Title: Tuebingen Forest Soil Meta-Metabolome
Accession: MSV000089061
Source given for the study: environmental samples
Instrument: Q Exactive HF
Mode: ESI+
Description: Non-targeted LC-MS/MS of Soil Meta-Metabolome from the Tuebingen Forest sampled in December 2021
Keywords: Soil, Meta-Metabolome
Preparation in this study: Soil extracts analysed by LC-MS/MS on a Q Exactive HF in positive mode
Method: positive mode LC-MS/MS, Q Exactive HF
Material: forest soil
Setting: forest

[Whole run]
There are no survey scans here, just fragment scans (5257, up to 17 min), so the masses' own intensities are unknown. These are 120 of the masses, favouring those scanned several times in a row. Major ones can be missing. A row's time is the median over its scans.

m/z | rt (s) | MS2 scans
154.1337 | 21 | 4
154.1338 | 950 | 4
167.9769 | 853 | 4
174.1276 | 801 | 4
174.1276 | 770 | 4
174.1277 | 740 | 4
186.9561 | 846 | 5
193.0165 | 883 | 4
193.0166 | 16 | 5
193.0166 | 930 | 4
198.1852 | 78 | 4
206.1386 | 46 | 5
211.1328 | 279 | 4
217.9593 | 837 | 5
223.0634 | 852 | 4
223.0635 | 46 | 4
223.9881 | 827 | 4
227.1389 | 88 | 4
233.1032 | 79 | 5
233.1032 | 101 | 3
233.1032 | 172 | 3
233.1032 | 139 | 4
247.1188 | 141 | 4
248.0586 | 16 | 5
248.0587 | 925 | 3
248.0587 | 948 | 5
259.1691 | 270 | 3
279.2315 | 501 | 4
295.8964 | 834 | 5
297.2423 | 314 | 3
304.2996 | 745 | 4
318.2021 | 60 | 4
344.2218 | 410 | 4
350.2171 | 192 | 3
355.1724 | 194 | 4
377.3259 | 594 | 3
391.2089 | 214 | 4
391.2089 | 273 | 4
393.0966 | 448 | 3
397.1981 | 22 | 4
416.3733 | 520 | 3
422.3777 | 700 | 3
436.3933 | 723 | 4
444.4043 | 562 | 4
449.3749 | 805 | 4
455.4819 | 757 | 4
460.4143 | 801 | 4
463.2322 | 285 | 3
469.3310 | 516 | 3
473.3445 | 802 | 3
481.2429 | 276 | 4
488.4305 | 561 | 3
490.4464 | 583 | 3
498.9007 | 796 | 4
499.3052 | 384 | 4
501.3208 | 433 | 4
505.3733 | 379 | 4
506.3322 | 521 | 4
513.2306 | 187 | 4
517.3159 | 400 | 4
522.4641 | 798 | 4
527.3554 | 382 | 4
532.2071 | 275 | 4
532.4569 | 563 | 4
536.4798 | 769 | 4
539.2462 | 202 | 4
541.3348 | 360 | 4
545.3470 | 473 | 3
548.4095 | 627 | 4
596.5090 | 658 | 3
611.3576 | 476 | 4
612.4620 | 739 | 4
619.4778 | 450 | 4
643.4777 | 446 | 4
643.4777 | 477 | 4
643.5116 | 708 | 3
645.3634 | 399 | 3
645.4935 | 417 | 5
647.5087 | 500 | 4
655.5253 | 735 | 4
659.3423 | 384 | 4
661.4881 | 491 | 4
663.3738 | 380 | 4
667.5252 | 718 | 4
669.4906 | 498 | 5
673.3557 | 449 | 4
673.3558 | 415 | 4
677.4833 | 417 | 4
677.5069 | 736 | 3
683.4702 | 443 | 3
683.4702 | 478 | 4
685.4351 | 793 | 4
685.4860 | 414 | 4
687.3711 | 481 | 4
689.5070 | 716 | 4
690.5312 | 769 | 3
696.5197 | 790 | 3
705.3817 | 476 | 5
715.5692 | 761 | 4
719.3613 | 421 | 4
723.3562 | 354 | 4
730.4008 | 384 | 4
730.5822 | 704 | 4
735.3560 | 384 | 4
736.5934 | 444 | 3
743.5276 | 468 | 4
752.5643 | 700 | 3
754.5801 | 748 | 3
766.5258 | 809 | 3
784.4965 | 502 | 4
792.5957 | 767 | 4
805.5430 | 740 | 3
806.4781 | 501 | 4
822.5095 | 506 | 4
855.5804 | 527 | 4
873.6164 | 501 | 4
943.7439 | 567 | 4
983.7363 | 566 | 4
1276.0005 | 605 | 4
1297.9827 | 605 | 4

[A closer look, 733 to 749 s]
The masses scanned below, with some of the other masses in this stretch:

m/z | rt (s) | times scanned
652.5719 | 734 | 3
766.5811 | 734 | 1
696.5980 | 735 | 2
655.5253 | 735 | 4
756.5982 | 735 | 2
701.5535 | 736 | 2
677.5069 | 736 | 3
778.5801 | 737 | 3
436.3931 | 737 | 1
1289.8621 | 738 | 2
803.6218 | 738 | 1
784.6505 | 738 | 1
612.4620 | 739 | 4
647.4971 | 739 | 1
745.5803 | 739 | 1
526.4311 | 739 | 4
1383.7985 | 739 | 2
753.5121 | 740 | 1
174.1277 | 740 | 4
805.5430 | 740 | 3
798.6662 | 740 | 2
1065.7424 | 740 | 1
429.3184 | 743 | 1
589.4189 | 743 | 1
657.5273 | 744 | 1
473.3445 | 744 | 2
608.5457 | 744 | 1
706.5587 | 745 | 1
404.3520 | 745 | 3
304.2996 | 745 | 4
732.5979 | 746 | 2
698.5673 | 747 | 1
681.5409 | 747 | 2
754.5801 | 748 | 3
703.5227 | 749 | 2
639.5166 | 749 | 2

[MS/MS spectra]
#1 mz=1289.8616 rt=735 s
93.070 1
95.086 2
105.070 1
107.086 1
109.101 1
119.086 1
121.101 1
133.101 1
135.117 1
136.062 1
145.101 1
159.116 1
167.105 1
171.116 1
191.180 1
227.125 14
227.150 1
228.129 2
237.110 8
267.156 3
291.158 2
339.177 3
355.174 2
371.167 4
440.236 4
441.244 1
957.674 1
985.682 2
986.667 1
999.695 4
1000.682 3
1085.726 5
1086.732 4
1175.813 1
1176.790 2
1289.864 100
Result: By mass alone: 136.062 C5H6N5+, 119.086 C9H11+, 109.101 C8H13+, 107.086 C8H11+, 105.070 C8H9+, 95.086 C7H11+, 93.070 C7H9+.

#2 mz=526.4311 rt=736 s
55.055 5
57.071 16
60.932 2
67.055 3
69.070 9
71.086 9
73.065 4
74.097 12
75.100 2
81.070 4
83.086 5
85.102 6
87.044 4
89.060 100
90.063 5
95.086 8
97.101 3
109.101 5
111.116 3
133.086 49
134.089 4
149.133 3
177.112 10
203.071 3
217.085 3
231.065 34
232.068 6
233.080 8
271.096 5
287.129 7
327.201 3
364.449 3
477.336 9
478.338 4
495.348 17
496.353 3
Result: Ion formula probably C27H60NO8+.
Assigned peaks:
m/z 55.055 C4H7+
m/z 57.071 C4H9+
m/z 69.070 C5H9+
m/z 71.086 C5H11+
m/z 81.070 C6H9+
m/z 83.086 C6H11+
m/z 85.102 C6H13+
m/z 87.044 C4H7O2+
m/z 95.086 C7H11+
m/z 109.101 C8H13+
Chance of each structure for C27H56O8 [M+NH4]+:
CCCCCCCCCCCCCOCCOCCOCCOCCOCCOCCOCCO (0.23)
CC(C)CCCCCCCCCCOCCOCCOCCOCCOCCOCCOCCO (0.03)
CCCCCCCCCCCC(C)OCCOCCOCCOCCOCCOCCOCCO (in silico) (0.03)
something else (0.71)

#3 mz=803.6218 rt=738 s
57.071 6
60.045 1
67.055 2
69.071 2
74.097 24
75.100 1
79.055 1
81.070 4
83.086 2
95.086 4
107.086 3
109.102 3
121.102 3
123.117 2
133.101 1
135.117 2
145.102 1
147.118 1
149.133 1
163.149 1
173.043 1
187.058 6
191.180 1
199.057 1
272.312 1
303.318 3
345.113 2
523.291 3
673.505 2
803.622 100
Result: By mass alone: 149.133 C11H17+, 109.102 C8H13+, 107.086 C8H11+, 95.086 C7H11+, 83.086 C6H11+, 81.070 C6H9+.

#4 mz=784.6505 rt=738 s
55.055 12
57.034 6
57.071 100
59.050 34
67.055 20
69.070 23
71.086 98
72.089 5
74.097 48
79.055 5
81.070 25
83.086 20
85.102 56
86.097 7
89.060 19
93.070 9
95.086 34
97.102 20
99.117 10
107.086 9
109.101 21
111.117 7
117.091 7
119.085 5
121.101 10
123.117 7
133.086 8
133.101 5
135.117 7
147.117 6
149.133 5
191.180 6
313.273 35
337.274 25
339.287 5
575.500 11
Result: Ion formula probably C42H90NO11+.
Assigned peaks:
m/z 55.055 C4H7+
m/z 57.034 C3H5O+
m/z 57.071 C4H9+
m/z 59.050 C3H7O+
m/z 67.055 C5H7+
m/z 69.070 C5H9+
m/z 71.086 C5H11+
m/z 79.055 C6H7+
m/z 81.070 C6H9+
m/z 83.086 C6H11+
m/z 85.102 C6H13+
m/z 93.070 C7H9+
m/z 95.086 C7H11+
m/z 97.102 C7H13+
m/z 99.117 C7H15+
m/z 107.086 C8H11+
m/z 109.101 C8H13+
m/z 111.117 C8H15+
m/z 117.091 C6H13O2+
m/z 119.085 C9H11+
m/z 149.133 C11H17+
m/z 191.180 C14H23+
m/z 313.273 C19H37O3+
m/z 337.274 C21H37O3+

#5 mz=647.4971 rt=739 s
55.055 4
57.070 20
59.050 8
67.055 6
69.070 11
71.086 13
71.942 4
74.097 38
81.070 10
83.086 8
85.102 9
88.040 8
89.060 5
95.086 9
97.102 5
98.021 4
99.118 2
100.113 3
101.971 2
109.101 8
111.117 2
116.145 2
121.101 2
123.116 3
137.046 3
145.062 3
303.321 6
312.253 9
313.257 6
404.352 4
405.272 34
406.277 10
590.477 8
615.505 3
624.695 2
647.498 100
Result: By mass alone: 111.117 C8H15+, 109.101 C8H13+, 100.113 C6H14N+, 97.102 C7H13+, 95.086 C7H11+, 89.060 C4H9O2+, 88.040 C3H6NO2+, 85.102 C6H13+, 83.086 C6H11+, 81.070 C6H9+.

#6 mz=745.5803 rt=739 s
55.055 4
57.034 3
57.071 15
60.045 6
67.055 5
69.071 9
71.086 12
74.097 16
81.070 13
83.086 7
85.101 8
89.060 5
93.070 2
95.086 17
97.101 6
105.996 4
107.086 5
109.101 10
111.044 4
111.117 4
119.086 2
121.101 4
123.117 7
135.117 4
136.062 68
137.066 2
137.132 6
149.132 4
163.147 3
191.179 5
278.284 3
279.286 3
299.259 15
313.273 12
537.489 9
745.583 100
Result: By mass alone: 149.132 C11H17+, 137.132 C10H17+, 136.062 C5H6N5+, 111.117 C8H15+, 111.044 C6H7O2+, 109.101 C8H13+, 107.086 C8H11+, 97.101 C7H13+, 95.086 C7H11+, 89.060 C4H9O2+, 85.101 C6H13+, 81.070 C6H9+, 67.055 C5H7+. Often a marker: 136.062 (protonated adenine); isomers are possible.

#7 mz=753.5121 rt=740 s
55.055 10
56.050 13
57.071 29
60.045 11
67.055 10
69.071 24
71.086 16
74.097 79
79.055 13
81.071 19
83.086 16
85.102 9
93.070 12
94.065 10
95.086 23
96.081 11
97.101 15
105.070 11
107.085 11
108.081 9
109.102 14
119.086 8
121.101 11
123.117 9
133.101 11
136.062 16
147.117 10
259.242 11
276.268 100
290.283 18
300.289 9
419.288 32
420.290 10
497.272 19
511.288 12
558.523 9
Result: By mass alone: 136.062 C5H6N5+, 119.086 C9H11+, 109.102 C8H13+, 108.081 C7H10N+, 107.085 C8H11+, 105.070 C8H9+, 97.101 C7H13+, 96.081 C6H10N+, 95.086 C7H11+, 94.065 C6H8N+, 93.070 C7H9+, 85.102 C6H13+, 83.086 C6H11+, 71.086 C5H11+. Often a marker: 136.062 (protonated adenine); isomers are possible.

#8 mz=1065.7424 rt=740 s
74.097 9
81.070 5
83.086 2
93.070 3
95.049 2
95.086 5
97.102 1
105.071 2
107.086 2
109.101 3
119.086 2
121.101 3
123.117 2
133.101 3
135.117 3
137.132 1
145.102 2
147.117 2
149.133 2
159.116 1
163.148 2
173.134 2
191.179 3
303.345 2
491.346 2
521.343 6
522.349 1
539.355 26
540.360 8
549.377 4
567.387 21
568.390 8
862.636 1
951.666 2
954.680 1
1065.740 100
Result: By mass alone: 163.148 C12H19+, 149.133 C11H17+, 137.132 C10H17+, 119.086 C9H11+, 109.101 C8H13+, 107.086 C8H11+, 97.102 C7H13+, 95.086 C7H11+, 95.049 C6H7O+, 93.070 C7H9+, 83.086 C6H11+, 81.070 C6H9+.

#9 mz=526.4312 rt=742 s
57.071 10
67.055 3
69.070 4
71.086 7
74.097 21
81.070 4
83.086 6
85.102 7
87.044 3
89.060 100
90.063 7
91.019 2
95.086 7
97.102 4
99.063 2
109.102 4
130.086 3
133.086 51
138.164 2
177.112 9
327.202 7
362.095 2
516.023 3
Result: The ion is C27H60NO8+. Class: Organooxygen compounds.
Assigned peaks:
m/z 57.071 C4H9+
m/z 71.086 C5H11+
m/z 81.070 C6H9+
m/z 83.086 C6H11+
m/z 85.102 C6H13+
m/z 95.086 C7H11+
m/z 327.202 C14H31O8+

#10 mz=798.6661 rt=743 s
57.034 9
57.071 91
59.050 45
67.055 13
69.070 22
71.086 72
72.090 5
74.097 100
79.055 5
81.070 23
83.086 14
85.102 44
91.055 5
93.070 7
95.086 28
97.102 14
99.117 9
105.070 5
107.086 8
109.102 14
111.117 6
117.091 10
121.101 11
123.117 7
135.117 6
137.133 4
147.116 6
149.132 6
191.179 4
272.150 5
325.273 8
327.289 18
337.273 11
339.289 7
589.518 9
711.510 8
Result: By mass alone: 149.132 C11H17+, 117.091 C6H13O2+, 111.117 C8H15+, 109.102 C8H13+, 107.086 C8H11+, 99.117 C7H15+, 97.102 C7H13+, 95.086 C7H11+, 93.070 C7H9+, 85.102 C6H13+, 83.086 C6H11+, 81.070 C6H9+.

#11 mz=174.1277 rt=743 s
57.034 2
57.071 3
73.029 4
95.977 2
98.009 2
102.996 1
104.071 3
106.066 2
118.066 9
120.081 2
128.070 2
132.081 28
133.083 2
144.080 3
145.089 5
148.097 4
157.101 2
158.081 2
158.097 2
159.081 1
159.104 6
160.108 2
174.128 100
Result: Ion C12H16N+, likely [M+H]+ of C12H15N; structure open.
Assigned peaks:
m/z 57.071 C4H9+
m/z 106.066 C7H8N+
m/z 118.066 C8H8N+
m/z 120.081 C8H10N+
m/z 132.081 C9H10N+
m/z 144.080 C10H10N+
m/z 157.101 C12H13+
m/z 158.097 C11H12N+
m/z 159.104 C11H13N+•
m/z 174.128 precursor
Chance of each structure for C12H15N [M+H]+:
2,2,4-Trimethyl-1,2-dihydroquinoline, CC1=CC(C)(C)Nc2ccccc21 (0.43)
something else (0.57)

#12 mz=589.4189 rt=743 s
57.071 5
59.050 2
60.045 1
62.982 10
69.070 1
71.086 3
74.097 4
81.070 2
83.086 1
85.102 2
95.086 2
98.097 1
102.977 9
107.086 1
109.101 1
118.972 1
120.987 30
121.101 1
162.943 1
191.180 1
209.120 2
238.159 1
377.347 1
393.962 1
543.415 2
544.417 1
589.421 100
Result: By mass alone: 95.086 C7H11+, 85.102 C6H13+, 81.070 C6H9+, 74.097 C4H12N+.

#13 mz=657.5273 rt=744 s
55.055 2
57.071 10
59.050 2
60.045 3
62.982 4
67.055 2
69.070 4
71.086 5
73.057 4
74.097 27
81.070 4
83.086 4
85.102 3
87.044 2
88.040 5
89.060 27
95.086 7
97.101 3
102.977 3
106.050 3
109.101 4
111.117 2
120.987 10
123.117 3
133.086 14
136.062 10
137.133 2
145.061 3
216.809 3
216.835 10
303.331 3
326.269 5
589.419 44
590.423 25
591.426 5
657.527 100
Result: The ion is C36H74NaO8+. This ion alone may not settle the call.

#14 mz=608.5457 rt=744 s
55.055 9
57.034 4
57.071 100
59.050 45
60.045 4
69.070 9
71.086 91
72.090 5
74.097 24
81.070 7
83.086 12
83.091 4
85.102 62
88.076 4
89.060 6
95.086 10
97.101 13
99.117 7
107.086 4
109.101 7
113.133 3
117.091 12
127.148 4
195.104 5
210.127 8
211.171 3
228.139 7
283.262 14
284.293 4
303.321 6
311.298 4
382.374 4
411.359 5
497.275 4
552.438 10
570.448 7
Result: By mass alone: 117.091 C6H13O2+, 109.101 C8H13+, 99.117 C7H15+, 97.101 C7H13+, 95.086 C7H11+, 89.060 C4H9O2+, 85.102 C6H13+, 83.086 C6H11+, 74.097 C4H12N+, 69.070 C5H9+.

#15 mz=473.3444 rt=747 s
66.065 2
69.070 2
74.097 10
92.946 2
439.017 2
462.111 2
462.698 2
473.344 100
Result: By mass alone: 74.097 C4H12N+, 69.070 C5H9+.

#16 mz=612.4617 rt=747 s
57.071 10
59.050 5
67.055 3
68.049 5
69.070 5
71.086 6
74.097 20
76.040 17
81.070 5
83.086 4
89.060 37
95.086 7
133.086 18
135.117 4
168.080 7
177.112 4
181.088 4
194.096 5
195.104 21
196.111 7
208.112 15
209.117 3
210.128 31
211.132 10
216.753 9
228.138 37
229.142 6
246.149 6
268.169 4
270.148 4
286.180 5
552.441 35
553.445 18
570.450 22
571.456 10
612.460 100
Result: Losses from the precursor: C2H4O2 to 552.441. By mass alone: 89.060 C4H9O2+, 83.086 C6H11+, 81.070 C6H9+, 74.097 C4H12N+, 71.086 C5H11+, 69.070 C5H9+, 68.049 C4H6N+, 67.055 C5H7+. Often a marker: 89.060 (polyethylene glycol unit); isomers are possible.

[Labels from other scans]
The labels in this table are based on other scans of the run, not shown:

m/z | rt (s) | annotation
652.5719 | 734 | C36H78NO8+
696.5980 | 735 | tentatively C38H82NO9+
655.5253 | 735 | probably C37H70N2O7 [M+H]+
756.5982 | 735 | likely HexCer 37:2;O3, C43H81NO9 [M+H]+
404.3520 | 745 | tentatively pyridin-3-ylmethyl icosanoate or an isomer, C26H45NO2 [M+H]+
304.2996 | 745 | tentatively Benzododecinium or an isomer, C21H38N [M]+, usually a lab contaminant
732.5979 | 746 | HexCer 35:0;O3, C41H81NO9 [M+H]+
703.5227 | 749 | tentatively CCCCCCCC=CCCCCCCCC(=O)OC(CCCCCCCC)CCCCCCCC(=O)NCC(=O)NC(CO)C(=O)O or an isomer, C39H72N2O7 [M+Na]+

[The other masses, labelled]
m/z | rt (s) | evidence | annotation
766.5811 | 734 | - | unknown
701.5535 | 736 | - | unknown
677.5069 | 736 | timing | probably [M+Na]+ of the molecule that gives 655.5253 (C37H70N2O7)
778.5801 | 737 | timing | probably [M+Na]+ of the molecule that gives 756.5982 (likely HexCer 37:2;O3)
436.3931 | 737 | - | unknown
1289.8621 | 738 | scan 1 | unknown
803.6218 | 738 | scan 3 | unknown
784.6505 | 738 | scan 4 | tentatively C42H90NO11+
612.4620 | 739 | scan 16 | unknown
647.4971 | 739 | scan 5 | unknown
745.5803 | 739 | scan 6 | unknown
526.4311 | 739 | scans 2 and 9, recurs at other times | tentatively C27H60NO8+ (perhaps background, or a peak's tail)
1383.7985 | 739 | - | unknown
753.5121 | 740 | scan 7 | unknown
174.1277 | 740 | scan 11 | probably C12H15N [M+H]+
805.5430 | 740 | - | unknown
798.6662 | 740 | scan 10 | unknown
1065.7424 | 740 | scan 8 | unknown
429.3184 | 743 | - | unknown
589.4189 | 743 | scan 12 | unknown
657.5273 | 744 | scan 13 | probably C36H74NaO8+
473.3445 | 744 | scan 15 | unknown
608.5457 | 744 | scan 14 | unknown
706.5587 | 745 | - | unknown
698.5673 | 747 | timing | probably [M+NH4]+ of the molecule that gives 703.5227 (C39H72N2O7)
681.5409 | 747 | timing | probably [M+H]+ of the molecule that gives 703.5227 (C39H72N2O7)
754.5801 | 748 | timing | probably [M+Na]+ of the molecule that gives 732.5979 (HexCer 35:0;O3)
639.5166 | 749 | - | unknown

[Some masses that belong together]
- At 735 s, 2 masses probably come from one molecule, C37H70N2O7: 655.5253 [M+H]+ and 677.5069 [M+Na]+.
- At 735 s, 2 masses probably come from one molecule, likely HexCer 37:2;O3 (C43H81NO9): 756.5982 [M+H]+ and 778.5801 [M+Na]+.
- At 746 s, 2 masses probably come from one molecule, HexCer 35:0;O3 (C41H81NO9): 732.5979 [M+H]+ and 754.5801 [M+Na]+.
- At 749 s, 3 masses probably come from one molecule, tentatively CCCCCCCC=CCCCCCCCC(=O)OC(CCCCCCCC)CCCCCCCC(=O)NCC(=O)NC(CO)C(=O)O or an isomer (C39H72N2O7): 703.5227 [M+Na]+, 681.5409 [M+H]+ and 698.5673 [M+NH4]+.